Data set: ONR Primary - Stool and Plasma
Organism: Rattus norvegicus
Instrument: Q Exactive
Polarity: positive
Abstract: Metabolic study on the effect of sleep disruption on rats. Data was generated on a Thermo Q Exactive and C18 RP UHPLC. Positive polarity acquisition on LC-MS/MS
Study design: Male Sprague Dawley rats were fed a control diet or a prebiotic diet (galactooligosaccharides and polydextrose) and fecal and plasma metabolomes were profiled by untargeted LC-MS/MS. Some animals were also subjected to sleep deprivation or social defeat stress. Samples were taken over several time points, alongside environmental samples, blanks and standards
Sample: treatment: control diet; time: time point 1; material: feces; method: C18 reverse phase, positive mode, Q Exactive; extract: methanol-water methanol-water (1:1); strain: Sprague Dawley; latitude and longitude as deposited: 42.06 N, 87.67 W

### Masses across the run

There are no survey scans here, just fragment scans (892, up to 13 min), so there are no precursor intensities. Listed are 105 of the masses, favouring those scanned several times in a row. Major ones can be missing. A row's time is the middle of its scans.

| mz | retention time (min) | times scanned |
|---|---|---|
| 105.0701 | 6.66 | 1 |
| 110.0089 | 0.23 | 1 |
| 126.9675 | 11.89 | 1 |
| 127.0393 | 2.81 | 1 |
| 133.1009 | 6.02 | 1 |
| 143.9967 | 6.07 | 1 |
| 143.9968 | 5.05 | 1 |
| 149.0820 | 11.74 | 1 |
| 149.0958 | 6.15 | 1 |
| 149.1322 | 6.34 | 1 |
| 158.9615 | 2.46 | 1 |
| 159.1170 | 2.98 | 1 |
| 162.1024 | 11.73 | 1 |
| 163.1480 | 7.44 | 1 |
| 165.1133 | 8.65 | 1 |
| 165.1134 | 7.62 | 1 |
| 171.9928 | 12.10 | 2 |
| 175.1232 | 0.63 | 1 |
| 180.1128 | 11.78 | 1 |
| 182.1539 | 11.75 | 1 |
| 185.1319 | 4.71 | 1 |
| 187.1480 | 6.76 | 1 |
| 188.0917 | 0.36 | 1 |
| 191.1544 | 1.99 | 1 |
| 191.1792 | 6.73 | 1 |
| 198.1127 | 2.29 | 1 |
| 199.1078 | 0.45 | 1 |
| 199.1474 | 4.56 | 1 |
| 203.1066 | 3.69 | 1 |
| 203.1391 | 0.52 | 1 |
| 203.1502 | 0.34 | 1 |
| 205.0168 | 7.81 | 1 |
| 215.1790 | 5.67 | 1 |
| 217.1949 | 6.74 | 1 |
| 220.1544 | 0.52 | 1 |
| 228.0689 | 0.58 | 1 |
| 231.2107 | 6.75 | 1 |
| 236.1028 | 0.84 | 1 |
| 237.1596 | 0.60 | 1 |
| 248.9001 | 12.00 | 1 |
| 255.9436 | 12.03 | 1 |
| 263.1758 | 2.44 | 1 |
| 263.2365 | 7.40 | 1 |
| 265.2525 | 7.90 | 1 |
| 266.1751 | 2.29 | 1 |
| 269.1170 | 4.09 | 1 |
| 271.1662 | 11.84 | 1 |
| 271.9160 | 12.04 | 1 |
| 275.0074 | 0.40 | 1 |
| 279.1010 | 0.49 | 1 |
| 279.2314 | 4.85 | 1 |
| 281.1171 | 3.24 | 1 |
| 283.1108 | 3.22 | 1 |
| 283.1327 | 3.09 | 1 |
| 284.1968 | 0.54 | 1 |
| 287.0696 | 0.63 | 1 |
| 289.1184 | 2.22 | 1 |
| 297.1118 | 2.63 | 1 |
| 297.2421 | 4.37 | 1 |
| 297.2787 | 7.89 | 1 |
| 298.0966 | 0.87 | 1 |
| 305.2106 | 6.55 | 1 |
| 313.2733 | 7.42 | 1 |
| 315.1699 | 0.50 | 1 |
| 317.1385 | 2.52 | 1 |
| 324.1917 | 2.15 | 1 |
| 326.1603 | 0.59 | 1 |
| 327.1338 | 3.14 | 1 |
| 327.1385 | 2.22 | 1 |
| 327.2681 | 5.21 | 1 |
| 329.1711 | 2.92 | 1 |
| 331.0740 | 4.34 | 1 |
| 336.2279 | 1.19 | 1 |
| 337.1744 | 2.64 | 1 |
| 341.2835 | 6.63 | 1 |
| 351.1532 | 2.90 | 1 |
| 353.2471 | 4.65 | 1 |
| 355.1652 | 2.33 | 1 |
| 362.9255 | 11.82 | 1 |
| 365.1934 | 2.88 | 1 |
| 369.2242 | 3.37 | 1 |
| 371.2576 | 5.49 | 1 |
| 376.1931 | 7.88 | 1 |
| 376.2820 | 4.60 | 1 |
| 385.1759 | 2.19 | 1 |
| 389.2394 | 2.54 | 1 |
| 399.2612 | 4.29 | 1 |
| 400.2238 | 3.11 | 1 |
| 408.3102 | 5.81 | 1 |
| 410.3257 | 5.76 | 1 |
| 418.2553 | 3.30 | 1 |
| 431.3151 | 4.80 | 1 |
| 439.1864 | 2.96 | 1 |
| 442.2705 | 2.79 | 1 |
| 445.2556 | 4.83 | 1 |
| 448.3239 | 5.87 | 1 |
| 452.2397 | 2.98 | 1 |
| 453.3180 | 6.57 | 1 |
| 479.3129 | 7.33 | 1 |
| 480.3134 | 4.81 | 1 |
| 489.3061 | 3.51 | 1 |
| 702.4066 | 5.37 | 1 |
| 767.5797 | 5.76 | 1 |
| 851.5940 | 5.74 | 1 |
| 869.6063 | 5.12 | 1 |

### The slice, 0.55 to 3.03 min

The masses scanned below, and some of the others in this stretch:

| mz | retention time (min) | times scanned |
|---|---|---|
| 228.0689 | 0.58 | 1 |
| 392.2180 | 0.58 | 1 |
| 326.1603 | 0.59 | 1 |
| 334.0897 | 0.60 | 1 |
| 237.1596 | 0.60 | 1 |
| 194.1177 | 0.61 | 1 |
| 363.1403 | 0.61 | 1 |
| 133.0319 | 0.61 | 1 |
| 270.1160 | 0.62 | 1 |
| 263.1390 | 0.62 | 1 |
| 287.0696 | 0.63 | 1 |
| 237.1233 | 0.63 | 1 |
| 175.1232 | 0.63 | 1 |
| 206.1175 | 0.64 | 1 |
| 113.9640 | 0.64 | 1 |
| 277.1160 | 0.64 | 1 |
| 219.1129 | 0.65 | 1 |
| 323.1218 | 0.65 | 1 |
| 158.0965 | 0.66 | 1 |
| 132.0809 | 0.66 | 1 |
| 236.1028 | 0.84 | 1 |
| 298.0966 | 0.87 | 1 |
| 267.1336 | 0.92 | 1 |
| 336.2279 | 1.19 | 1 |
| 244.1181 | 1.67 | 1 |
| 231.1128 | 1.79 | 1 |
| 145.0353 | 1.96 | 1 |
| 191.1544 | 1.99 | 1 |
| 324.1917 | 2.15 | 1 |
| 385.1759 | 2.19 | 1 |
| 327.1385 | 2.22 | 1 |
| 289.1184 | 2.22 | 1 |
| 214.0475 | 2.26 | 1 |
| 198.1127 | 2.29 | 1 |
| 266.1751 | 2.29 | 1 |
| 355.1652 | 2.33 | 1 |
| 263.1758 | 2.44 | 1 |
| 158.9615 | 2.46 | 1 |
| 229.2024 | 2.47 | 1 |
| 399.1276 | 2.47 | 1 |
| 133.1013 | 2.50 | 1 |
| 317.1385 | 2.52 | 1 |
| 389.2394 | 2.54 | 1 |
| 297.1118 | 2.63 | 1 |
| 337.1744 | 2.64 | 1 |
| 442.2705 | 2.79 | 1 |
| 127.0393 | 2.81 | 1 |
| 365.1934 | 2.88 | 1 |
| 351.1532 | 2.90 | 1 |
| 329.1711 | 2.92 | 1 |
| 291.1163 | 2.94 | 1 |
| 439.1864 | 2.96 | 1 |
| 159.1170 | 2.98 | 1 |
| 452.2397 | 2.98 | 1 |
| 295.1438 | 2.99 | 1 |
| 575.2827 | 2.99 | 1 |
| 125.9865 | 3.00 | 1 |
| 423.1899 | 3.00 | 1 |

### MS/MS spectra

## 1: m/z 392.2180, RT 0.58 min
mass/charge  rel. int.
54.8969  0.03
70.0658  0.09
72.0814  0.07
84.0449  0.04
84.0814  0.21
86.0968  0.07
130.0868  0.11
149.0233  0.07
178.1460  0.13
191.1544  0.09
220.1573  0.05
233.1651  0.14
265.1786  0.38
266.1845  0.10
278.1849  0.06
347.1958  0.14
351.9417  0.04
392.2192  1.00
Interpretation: Ranked ion formulas (unconfirmed): C20H30N3O5+, score 0.66. The first would be C20H29N3O5 as [M+H]+. If C20H30N3O5+: assigned ions: 347.1958 C19H27N2O4+, 233.1651 C14H21N2O+, 191.1544 C12H19N2+, 149.0233 C8H5O3+, 130.0868 C6H12NO2+, 86.0968 C5H12N+, 84.0814 C5H10N+, 84.0449 C4H6NO+, 72.0814 C4H10N+, 70.0658 C4H8N+. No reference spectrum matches.

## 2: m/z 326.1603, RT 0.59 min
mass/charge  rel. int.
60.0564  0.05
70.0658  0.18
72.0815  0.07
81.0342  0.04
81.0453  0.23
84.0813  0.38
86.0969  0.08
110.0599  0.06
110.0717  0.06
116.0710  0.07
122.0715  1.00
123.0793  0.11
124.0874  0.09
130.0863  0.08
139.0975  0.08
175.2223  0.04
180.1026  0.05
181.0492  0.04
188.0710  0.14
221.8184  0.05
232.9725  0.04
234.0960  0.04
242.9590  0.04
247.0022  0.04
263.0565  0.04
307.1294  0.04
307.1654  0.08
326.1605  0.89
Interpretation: Small ions: 139.0975 C6H11N4+, 130.0863 C6H12NO2+, 122.0715 C6H8N3+, 116.0710 C5H10NO2+, 110.0717 C5H8N3+, 86.0969 C5H12N+, 84.0813 C5H10N+, 81.0453 C4H5N2+, 72.0815 C4H10N+, 70.0658 C4H8N+. Possible markers: 84.0813 (lysine or pipecolate immonium), 70.0658 (proline immonium). Ranked ion formulas (unconfirmed): C17H20N5O2+, score 0.19. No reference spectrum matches.

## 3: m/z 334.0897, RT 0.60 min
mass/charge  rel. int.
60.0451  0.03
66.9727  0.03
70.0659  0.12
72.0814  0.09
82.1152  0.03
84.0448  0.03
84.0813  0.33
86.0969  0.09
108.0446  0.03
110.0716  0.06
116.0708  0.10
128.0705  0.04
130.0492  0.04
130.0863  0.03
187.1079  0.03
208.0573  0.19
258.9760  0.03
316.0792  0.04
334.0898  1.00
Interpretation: Mass differences fit H2O to 316.0792. Small ions: 130.0863 C6H12NO2+, 116.0708 C5H10NO2+, 110.0716 C5H8N3+, 108.0446 C6H6NO+, 86.0969 C5H12N+, 84.0813 C5H10N+, 84.0448 C4H6NO+, 72.0814 C4H10N+, 70.0659 C4H8N+, 60.0451 C2H6NO+. Possible markers: 110.0716 (histidine immonium), 86.0969 (leucine or isoleucine immonium), 84.0813 (lysine or pipecolate immonium). No confident formula. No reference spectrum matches.

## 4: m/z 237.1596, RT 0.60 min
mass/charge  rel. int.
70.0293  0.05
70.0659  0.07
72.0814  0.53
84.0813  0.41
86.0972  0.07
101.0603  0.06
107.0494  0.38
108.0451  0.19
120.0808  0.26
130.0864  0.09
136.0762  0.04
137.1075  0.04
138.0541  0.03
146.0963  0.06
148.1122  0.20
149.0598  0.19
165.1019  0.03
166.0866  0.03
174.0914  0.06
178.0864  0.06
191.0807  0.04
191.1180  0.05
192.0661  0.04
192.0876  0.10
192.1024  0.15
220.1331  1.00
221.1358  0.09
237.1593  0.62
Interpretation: Tentatively N-(4-aminobutyl)-3-(4-hydroxyphenyl)propanimidic acid, NCCCCNC(=O)CCc1ccc(O)cc1 (C13H20N2O2, [M+H]+).
Annotated peaks: 70.0293 C3H4NO+ (C10H17NO lost) | 70.0659 C4H8N+ (C9H13NO2 lost) | 72.0814 C4H10N+ (C9H11NO2 lost) | 84.0813 C5H10N+ (C8H11NO2 lost) | 86.0972 C5H12N+ (C8H9NO2 lost) | 101.0603 C5H9O2+ (C8H12N2 lost) | 107.0494 C7H7O+ (C6H14N2O lost) | 108.0451 C6H6NO+ (C7H15NO lost) | 120.0808 C8H10N+ (C5H11NO2 lost) | 130.0864 C6H12NO2+ (C7H9N lost) | 136.0762 C8H10NO+ (C5H11NO lost) | 137.1075 C8H13N2+ (C5H8O2 lost) | 146.0963 C10H12N+ (C3H9NO2 lost) | 148.1122 C10H14N+ (C3H7NO2 lost) | 149.0598 C9H9O2+ (C4H12N2 lost) | 174.0914 C11H12NO+ | 178.0864 C10H12NO2+ (C3H9N lost) | 191.1180 C11H15N2O+ (C2H6O lost) | 192.1024 C11H14NO2+ (C2H7N lost) | 220.1331 C13H18NO2+ (NH3 lost) | 237.1593 C13H21N2O2+ precursor
Candidates for C13H20N2O2 [M+H]+, with the chance of each: N-(4-aminobutyl)-3-(4-hydroxyphenyl)propanimidic acid, NCCCCNC(=O)CCc1ccc(O)cc1 0.58 | N-(4-aminobutyl)-3-(2-hydroxyphenyl)propanamide, NCCCCNC(=O)CCc1ccccc1O 0.04 | something else 0.38

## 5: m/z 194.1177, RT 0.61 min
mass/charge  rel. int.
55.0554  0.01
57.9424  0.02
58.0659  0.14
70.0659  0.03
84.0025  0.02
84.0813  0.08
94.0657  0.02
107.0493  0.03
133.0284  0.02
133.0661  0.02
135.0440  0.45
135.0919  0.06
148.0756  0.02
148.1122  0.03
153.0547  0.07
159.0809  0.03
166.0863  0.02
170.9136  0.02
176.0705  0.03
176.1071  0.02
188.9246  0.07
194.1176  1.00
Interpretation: Likely formula C11H15NO2 ([M+H]+, ion C11H16NO2+).
Annotated peaks: 58.0659 C3H8N+ (C8H8O2 lost) | 70.0659 C4H8N+ (C7H8O2 lost) | 84.0813 C5H10N+ (C6H6O2 lost) | 94.0657 C6H8N+ (C5H8O2 lost) | 107.0493 C7H7O+ (C4H9NO lost) | 135.0440 C8H7O2+ (C3H9N lost) | 148.0756 C9H10NO+ (C2H6O lost) | 148.1122 C10H14N+ (CH2O2 lost) | 159.0809 C11H11O+ (H2O + NH3 lost) | 166.0863 C9H12NO2+ (C2H4 lost) | 176.1071 C11H14NO+ (H2O lost) | 194.1176 C11H16NO2+ precursor

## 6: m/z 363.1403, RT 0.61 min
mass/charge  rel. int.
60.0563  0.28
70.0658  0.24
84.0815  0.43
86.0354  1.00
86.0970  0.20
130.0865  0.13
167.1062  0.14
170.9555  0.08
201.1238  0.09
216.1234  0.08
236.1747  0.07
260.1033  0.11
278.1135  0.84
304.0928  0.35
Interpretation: Small ions: 130.0865 C6H12NO2+, 86.0970 C5H12N+, 84.0815 C5H10N+, 70.0658 C4H8N+. Possible markers: 86.0970 (leucine or isoleucine immonium), 84.0815 (lysine or pipecolate immonium), 70.0658 (proline immonium). No confident formula. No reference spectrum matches.

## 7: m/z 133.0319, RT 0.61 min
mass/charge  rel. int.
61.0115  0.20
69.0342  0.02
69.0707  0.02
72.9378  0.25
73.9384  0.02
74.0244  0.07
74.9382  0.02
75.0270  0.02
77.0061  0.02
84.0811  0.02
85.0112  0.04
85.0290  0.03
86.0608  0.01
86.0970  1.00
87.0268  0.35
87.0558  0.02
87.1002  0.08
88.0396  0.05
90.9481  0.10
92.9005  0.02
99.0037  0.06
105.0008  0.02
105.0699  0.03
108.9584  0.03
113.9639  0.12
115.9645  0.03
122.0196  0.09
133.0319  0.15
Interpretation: Mass differences fit CH2O2 to 87.0268. No confident formula. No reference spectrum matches.

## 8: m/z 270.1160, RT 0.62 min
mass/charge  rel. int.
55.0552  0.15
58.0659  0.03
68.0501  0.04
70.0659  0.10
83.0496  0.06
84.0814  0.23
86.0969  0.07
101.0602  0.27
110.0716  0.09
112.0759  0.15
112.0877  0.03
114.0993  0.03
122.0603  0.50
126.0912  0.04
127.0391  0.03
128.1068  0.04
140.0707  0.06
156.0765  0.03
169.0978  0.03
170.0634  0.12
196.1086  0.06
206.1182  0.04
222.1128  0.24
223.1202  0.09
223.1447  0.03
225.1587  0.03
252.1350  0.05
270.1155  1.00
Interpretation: Mass differences fit CH4S to 222.1128. Ranked ion formulas (unconfirmed): C13H20NO3S+, score 0.63. The first would be C13H19NO3S as [M+H]+. If C13H20NO3S+: fragments: 222.1128 C12H16NO3+, 206.1182 C12H16NO2+, 170.0634 C8H12NOS+, 140.0707 C7H10NO2+, 128.1068 C7H14NO+, 127.0391 C6H7O3+, 126.0912 C7H12NO+, 122.0603 C7H8NO+, 112.0759 C6H10NO+, 101.0602 C5H9O2+, 86.0969 C5H12N+, 84.0814 C5H10N+, 83.0496 C5H7O+, 70.0659 C4H8N+, 68.0501 C4H6N+, 58.0659 C3H8N+, 55.0552 C4H7+. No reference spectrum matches.

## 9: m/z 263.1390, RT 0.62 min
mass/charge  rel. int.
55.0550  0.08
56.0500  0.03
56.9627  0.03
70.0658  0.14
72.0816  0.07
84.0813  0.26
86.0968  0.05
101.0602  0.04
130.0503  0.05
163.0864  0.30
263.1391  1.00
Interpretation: The ion is C14H19N2O3+. A better scan would help confirm this.
Annotated peaks: 55.0550 C4H7+ | 56.0500 C3H6N+ | 70.0658 C4H8N+ (C10H11NO3 lost) | 72.0816 C4H10N+ (C10H9NO3 lost) | 84.0813 C5H10N+ (C9H9NO3 lost) | 86.0968 C5H12N+ (C9H7NO3 lost) | 101.0602 C5H9O2+ (C9H10N2O lost) | 130.0503 C5H8NO3+ (C9H11N lost) | 163.0864 C9H11N2O+ (C5H8O2 lost) | 263.1391 C14H19N2O3+ precursor

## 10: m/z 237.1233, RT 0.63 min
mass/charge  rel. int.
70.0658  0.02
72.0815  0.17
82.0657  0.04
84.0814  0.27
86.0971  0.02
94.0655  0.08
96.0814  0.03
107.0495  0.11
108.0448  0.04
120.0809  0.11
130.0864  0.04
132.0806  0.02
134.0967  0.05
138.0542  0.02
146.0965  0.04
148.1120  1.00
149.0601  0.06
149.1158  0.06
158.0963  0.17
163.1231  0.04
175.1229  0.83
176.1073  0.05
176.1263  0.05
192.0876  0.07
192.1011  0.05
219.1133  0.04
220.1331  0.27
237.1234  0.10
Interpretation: The ion is C12H17N2O3+.
Annotated peaks: 72.0815 C4H10N+ (C8H7NO3 lost) | 82.0657 C5H8N+ (C7H9NO3 lost) | 84.0814 C5H10N+ (C7H7NO3 lost) | 94.0655 C6H8N+ (C6H9NO3 lost) | 107.0495 C7H7O+ (C5H10N2O2 lost) | 120.0809 C8H10N+ (C4H7NO3 lost) | 130.0864 C6H12NO2+ (C6H5NO lost) | 134.0967 C9H12N+ (C3H5NO3 lost) | 146.0965 C10H12N+ (C2H5NO3 lost) | 148.1120 C10H14N+ (C2H3NO3 lost) | 149.0601 C9H9O2+ (C3H8N2O lost) | 158.0963 C11H12N+ (CH5NO3 lost) | 175.1229 C11H15N2+ (CH2O3 lost) | 176.1073 C11H14NO+ (CH3NO2 lost) | 219.1133 C12H15N2O2+ (H2O lost) | 237.1234 C12H17N2O3+ precursor
Candidates for C12H18N2O4 [M+H-H2O]+, with the chance of each: pyrraline, NC(CCCCn1c(C=O)ccc1CO)C(=O)O 0.25 | something else 0.75

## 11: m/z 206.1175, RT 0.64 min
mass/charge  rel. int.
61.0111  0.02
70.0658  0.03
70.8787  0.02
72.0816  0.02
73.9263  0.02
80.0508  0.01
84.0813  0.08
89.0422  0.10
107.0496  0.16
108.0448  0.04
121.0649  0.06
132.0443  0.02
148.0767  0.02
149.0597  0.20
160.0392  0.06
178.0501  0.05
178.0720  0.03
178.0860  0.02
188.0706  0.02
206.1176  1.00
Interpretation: The ion is C12H16NO2+. A better scan would help confirm this.
Annotated peaks: 70.0658 C4H8N+ (C8H8O2 lost) | 72.0816 C4H10N+ (C8H6O2 lost) | 84.0813 C5H10N+ (C7H6O2 lost) | 107.0496 C7H7O+ (C5H9NO lost) | 108.0448 C6H6NO+ (C6H10O lost) | 121.0649 C8H9O+ (C4H7NO lost) | 132.0443 C8H6NO+ (C4H10O lost) | 148.0767 C9H10NO+ (C3H6O lost) | 149.0597 C9H9O2+ (C3H7N lost) | 178.0860 C10H12NO2+ (C2H4 lost) | 206.1176 C12H16NO2+ precursor
Candidates, with the chance of each: N-cyclopropyl-3-(4-hydroxyphenyl)propanamide, O=C(CCc1ccc(O)cc1)NC1CC1 as [M+H]+ 0.38 | O=C(CCc1ccc(O)cc1)NCCCO as [M+H-H2O]+ (in silico) 0.03 | something else 0.59

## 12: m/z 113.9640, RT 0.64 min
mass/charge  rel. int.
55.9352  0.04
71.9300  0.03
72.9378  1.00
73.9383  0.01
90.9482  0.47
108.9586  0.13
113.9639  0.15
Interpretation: Likely iron adduct ion: FeC2H4NO+.

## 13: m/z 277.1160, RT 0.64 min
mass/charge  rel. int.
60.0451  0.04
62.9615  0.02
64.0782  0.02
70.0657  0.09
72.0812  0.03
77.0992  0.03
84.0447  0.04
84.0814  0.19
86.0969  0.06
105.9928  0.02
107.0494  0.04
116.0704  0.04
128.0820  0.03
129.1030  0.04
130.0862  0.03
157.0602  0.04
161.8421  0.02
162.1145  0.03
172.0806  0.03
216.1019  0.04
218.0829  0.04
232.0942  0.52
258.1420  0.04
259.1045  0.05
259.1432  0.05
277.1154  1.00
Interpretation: Likely formula C12H18N2O4 ([M+Na]+, ion C12H18N2NaO4+). A better scan would help confirm this.
Annotated peaks: 60.0451 C2H6NO+ | 70.0657 C4H8N+ | 72.0812 C4H10N+ | 84.0447 C4H6NO+ (C8H12NNaO3 lost) | 84.0814 C5H10N+ (C7H8NNaO4 lost) | 86.0969 C5H12N+ (C7H6NNaO4 lost) | 107.0494 C7H7O+ (C5H11N2NaO3 lost) | 116.0704 C5H10NO2+ (C7H8NNaO2 lost) | 129.1030 C6H13N2O+ (C6H5NaO3 lost) | 130.0862 C6H12NO2+ (C6H6NNaO2 lost) | 157.0602 C6H9N2O3+ (C6H9NaO lost) | 232.0942 C11H15NNaO3+ (CH3NO lost) | 277.1154 C12H18N2NaO4+ precursor

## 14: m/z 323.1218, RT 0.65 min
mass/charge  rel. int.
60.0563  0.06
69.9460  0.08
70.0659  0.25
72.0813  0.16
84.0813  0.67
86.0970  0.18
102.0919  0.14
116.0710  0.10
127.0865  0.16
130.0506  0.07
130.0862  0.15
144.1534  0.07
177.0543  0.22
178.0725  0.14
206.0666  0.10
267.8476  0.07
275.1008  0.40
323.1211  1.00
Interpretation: Ion formula probably C13H20N2NaO6+. This ion alone may not settle the call.
Annotated peaks: 70.0659 C4H8N+ | 72.0813 C4H10N+ | 84.0813 C5H10N+ | 86.0970 C5H12N+ | 102.0919 C5H12NO+ | 116.0710 C5H10NO2+ | 127.0865 C6H11N2O+ (C7H9NaO5 lost) | 130.0506 C5H8NO3+ (C8H12NNaO3 lost) | 130.0862 C6H12NO2+ (C7H8NNaO4 lost) | 177.0543 C10H9O3+ | 206.0666 C7H12NO6+ (C6H8NNa lost) | 275.1008 C12H16N2NaO4+ (CH4O2 lost) | 323.1211 C13H20N2NaO6+ precursor

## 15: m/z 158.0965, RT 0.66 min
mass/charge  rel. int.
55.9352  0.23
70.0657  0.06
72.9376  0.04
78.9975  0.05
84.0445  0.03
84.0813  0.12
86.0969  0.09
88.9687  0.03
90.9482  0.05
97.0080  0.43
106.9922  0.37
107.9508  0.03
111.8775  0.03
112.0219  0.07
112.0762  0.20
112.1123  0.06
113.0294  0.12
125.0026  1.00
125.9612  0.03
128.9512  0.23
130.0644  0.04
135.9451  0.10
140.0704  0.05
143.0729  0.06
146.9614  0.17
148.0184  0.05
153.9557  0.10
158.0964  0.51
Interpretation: Ion formula probably C11H12N+. This ion alone may not settle the call. Some main peaks are unassigned, so the spectrum may be mixed.

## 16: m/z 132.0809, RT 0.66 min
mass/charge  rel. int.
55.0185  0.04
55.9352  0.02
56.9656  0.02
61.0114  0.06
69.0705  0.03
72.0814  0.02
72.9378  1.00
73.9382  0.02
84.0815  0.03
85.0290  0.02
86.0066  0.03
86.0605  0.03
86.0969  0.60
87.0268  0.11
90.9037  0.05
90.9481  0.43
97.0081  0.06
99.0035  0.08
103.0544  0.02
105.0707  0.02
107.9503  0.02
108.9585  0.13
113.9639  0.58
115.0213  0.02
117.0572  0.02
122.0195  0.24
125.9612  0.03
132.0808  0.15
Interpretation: Ion formula probably C9H10N+. Some main peaks are unassigned, so the spectrum may be mixed.

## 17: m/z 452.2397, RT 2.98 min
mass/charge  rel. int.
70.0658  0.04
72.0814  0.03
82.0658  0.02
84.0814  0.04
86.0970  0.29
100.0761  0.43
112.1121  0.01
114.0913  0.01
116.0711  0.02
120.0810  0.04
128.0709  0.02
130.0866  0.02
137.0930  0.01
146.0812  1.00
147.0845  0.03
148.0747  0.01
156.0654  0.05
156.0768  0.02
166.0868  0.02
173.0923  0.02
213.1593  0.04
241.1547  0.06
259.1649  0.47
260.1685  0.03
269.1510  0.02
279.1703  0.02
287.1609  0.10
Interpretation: Likely formula C22H33N3O7 ([M+H]+, ion C22H34N3O7+).
Annotated peaks: 70.0658 C4H8N+ | 86.0970 C5H12N+ | 100.0761 C5H10NO+ | 120.0810 C8H10N+ | 146.0812 C6H12NO3+ | 156.0654 C7H10NO3+ | 241.1547 C12H21N2O3+ | 259.1649 C12H23N2O4+ (C10H11NO3 lost) | 287.1609 C13H23N2O5+ (C9H11NO2 lost)

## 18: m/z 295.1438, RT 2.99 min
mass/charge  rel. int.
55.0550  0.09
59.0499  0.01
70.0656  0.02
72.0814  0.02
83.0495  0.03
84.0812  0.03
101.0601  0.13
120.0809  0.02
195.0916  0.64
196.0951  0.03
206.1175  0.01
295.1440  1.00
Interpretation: Tentatively 5-(2-phenylbenzimidazol-1-yl)pentanoic acid, O=C(O)CCCCn1c(-c2ccccc2)nc2ccccc21 (C18H18N2O2, [M+H]+).
Annotated peaks: 55.0550 C4H7+ | 83.0495 C5H7O+ | 84.0812 C5H10N+ | 101.0601 C5H9O2+ (C13H10N2 lost) | 195.0916 C13H11N2+ (C5H8O2 lost) | 295.1440 C18H19N2O2+ precursor
Candidates for C18H18N2O2 [M+H]+, with the chance of each: 5-(2-phenylbenzimidazol-1-yl)pentanoic acid, O=C(O)CCCCn1c(-c2ccccc2)nc2ccccc21 0.62 | 5-(acridin-9-ylamino)pentanoic acid, O=C(O)CCCCNc1c2ccccc2nc2ccccc12 0.03 | something else 0.35

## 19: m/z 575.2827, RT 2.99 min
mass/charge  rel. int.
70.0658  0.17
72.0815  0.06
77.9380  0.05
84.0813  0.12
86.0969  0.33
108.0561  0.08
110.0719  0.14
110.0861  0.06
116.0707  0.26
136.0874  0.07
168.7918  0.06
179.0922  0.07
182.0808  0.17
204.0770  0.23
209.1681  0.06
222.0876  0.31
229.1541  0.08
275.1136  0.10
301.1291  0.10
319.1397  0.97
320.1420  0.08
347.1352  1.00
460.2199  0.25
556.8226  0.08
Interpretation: Small ions: 116.0707 C5H10NO2+, 86.0969 C5H12N+, 84.0813 C5H10N+, 72.0815 C4H10N+, 70.0658 C4H8N+. Possible markers: 86.0969 (leucine or isoleucine immonium), 70.0658 (proline immonium). No confident formula. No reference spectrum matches.

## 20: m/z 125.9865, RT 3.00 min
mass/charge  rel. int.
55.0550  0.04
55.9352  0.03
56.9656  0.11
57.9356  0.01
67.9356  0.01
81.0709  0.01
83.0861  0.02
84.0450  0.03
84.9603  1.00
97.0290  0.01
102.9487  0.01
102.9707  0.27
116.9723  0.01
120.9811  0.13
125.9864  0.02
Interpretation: Likely calcium adduct ion: CaC3H4NO2+.

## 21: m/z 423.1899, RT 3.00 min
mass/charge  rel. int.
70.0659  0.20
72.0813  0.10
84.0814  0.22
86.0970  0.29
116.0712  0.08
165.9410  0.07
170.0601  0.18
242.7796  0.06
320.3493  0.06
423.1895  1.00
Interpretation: Likely formula C22H28N2O5 ([M+Na]+, ion C22H28N2NaO5+). This ion alone may not settle the call.
Annotated peaks: 70.0659 C4H8N+ | 72.0813 C4H10N+ | 84.0814 C5H10N+ | 86.0970 C5H12N+ | 116.0712 C5H10NO2+ | 170.0601 C11H8NO+ | 423.1895 C22H28N2NaO5+ precursor

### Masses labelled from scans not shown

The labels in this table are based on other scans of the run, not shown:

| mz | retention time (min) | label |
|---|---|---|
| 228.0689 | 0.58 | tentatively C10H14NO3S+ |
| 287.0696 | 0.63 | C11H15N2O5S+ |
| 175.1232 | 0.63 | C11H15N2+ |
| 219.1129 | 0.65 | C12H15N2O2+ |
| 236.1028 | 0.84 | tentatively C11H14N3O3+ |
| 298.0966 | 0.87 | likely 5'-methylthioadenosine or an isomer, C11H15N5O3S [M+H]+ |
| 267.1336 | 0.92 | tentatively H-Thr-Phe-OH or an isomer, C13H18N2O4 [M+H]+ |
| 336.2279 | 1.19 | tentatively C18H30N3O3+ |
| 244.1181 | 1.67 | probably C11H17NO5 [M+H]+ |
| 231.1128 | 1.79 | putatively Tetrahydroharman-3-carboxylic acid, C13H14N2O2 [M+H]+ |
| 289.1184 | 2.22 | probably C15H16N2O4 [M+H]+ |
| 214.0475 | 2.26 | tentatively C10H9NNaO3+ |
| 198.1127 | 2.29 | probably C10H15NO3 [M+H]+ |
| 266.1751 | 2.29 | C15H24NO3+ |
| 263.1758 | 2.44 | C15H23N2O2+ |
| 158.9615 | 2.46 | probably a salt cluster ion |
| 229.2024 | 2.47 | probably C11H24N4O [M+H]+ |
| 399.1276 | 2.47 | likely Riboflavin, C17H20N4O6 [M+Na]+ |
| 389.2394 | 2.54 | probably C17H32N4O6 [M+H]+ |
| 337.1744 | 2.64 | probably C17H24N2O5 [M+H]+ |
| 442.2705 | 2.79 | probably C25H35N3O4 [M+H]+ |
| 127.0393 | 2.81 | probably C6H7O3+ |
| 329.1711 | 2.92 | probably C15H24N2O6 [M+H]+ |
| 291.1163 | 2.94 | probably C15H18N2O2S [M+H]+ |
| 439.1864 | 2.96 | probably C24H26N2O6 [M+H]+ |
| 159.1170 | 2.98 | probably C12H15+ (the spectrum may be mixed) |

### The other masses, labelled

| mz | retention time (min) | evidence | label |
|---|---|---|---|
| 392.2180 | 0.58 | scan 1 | no label |
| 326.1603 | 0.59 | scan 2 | no label |
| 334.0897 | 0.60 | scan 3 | no label |
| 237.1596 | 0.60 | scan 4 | tentatively N-(4-aminobutyl)-3-(4-hydroxyphenyl)propanimidic acid, C13H20N2O2 [M+H]+ |
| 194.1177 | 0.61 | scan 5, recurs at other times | probably C11H15NO2 [M+H]+ (perhaps background, or a peak's tail) |
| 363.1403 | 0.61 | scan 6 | no label |
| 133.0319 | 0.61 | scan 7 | no label |
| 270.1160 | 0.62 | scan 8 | no label |
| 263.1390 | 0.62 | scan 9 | probably C14H19N2O3+ |
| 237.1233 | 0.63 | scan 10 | C12H17N2O3+ |
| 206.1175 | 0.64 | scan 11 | probably C12H16NO2+ |
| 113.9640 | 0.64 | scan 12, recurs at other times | probably an iron adduct ion (perhaps background, or a peak's tail) |
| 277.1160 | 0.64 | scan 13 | probably C12H18N2O4 [M+Na]+ |
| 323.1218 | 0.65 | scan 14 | tentatively C13H20N2NaO6+ |
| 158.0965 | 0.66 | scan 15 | tentatively C11H12N+ (the spectrum may be mixed) |
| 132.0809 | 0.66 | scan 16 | tentatively C9H10N+ (the spectrum may be mixed) |
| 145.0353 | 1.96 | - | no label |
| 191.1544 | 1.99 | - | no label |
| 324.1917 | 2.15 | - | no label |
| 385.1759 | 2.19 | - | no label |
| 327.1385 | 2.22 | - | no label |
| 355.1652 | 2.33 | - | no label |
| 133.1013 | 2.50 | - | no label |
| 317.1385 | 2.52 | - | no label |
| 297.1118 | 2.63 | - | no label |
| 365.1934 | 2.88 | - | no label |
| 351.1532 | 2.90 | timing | probably [M+Na]+ of the molecule that gives 329.1711 (C15H24N2O6) |
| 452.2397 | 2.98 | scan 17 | probably C22H33N3O7 [M+H]+ |
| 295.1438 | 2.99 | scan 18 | tentatively 5-(2-phenylbenzimidazol-1-yl)pentanoic acid, C18H18N2O2 [M+H]+ |
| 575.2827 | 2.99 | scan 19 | no label |
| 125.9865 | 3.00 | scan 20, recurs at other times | probably a calcium adduct ion (perhaps background, or a peak's tail) |
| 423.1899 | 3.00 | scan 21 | probably C22H28N2O5 [M+Na]+ |

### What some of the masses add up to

- At 2.92 min, 2 masses probably come from one molecule, C15H24N2O6: 329.1711 [M+H]+ and 351.1532 [M+Na]+.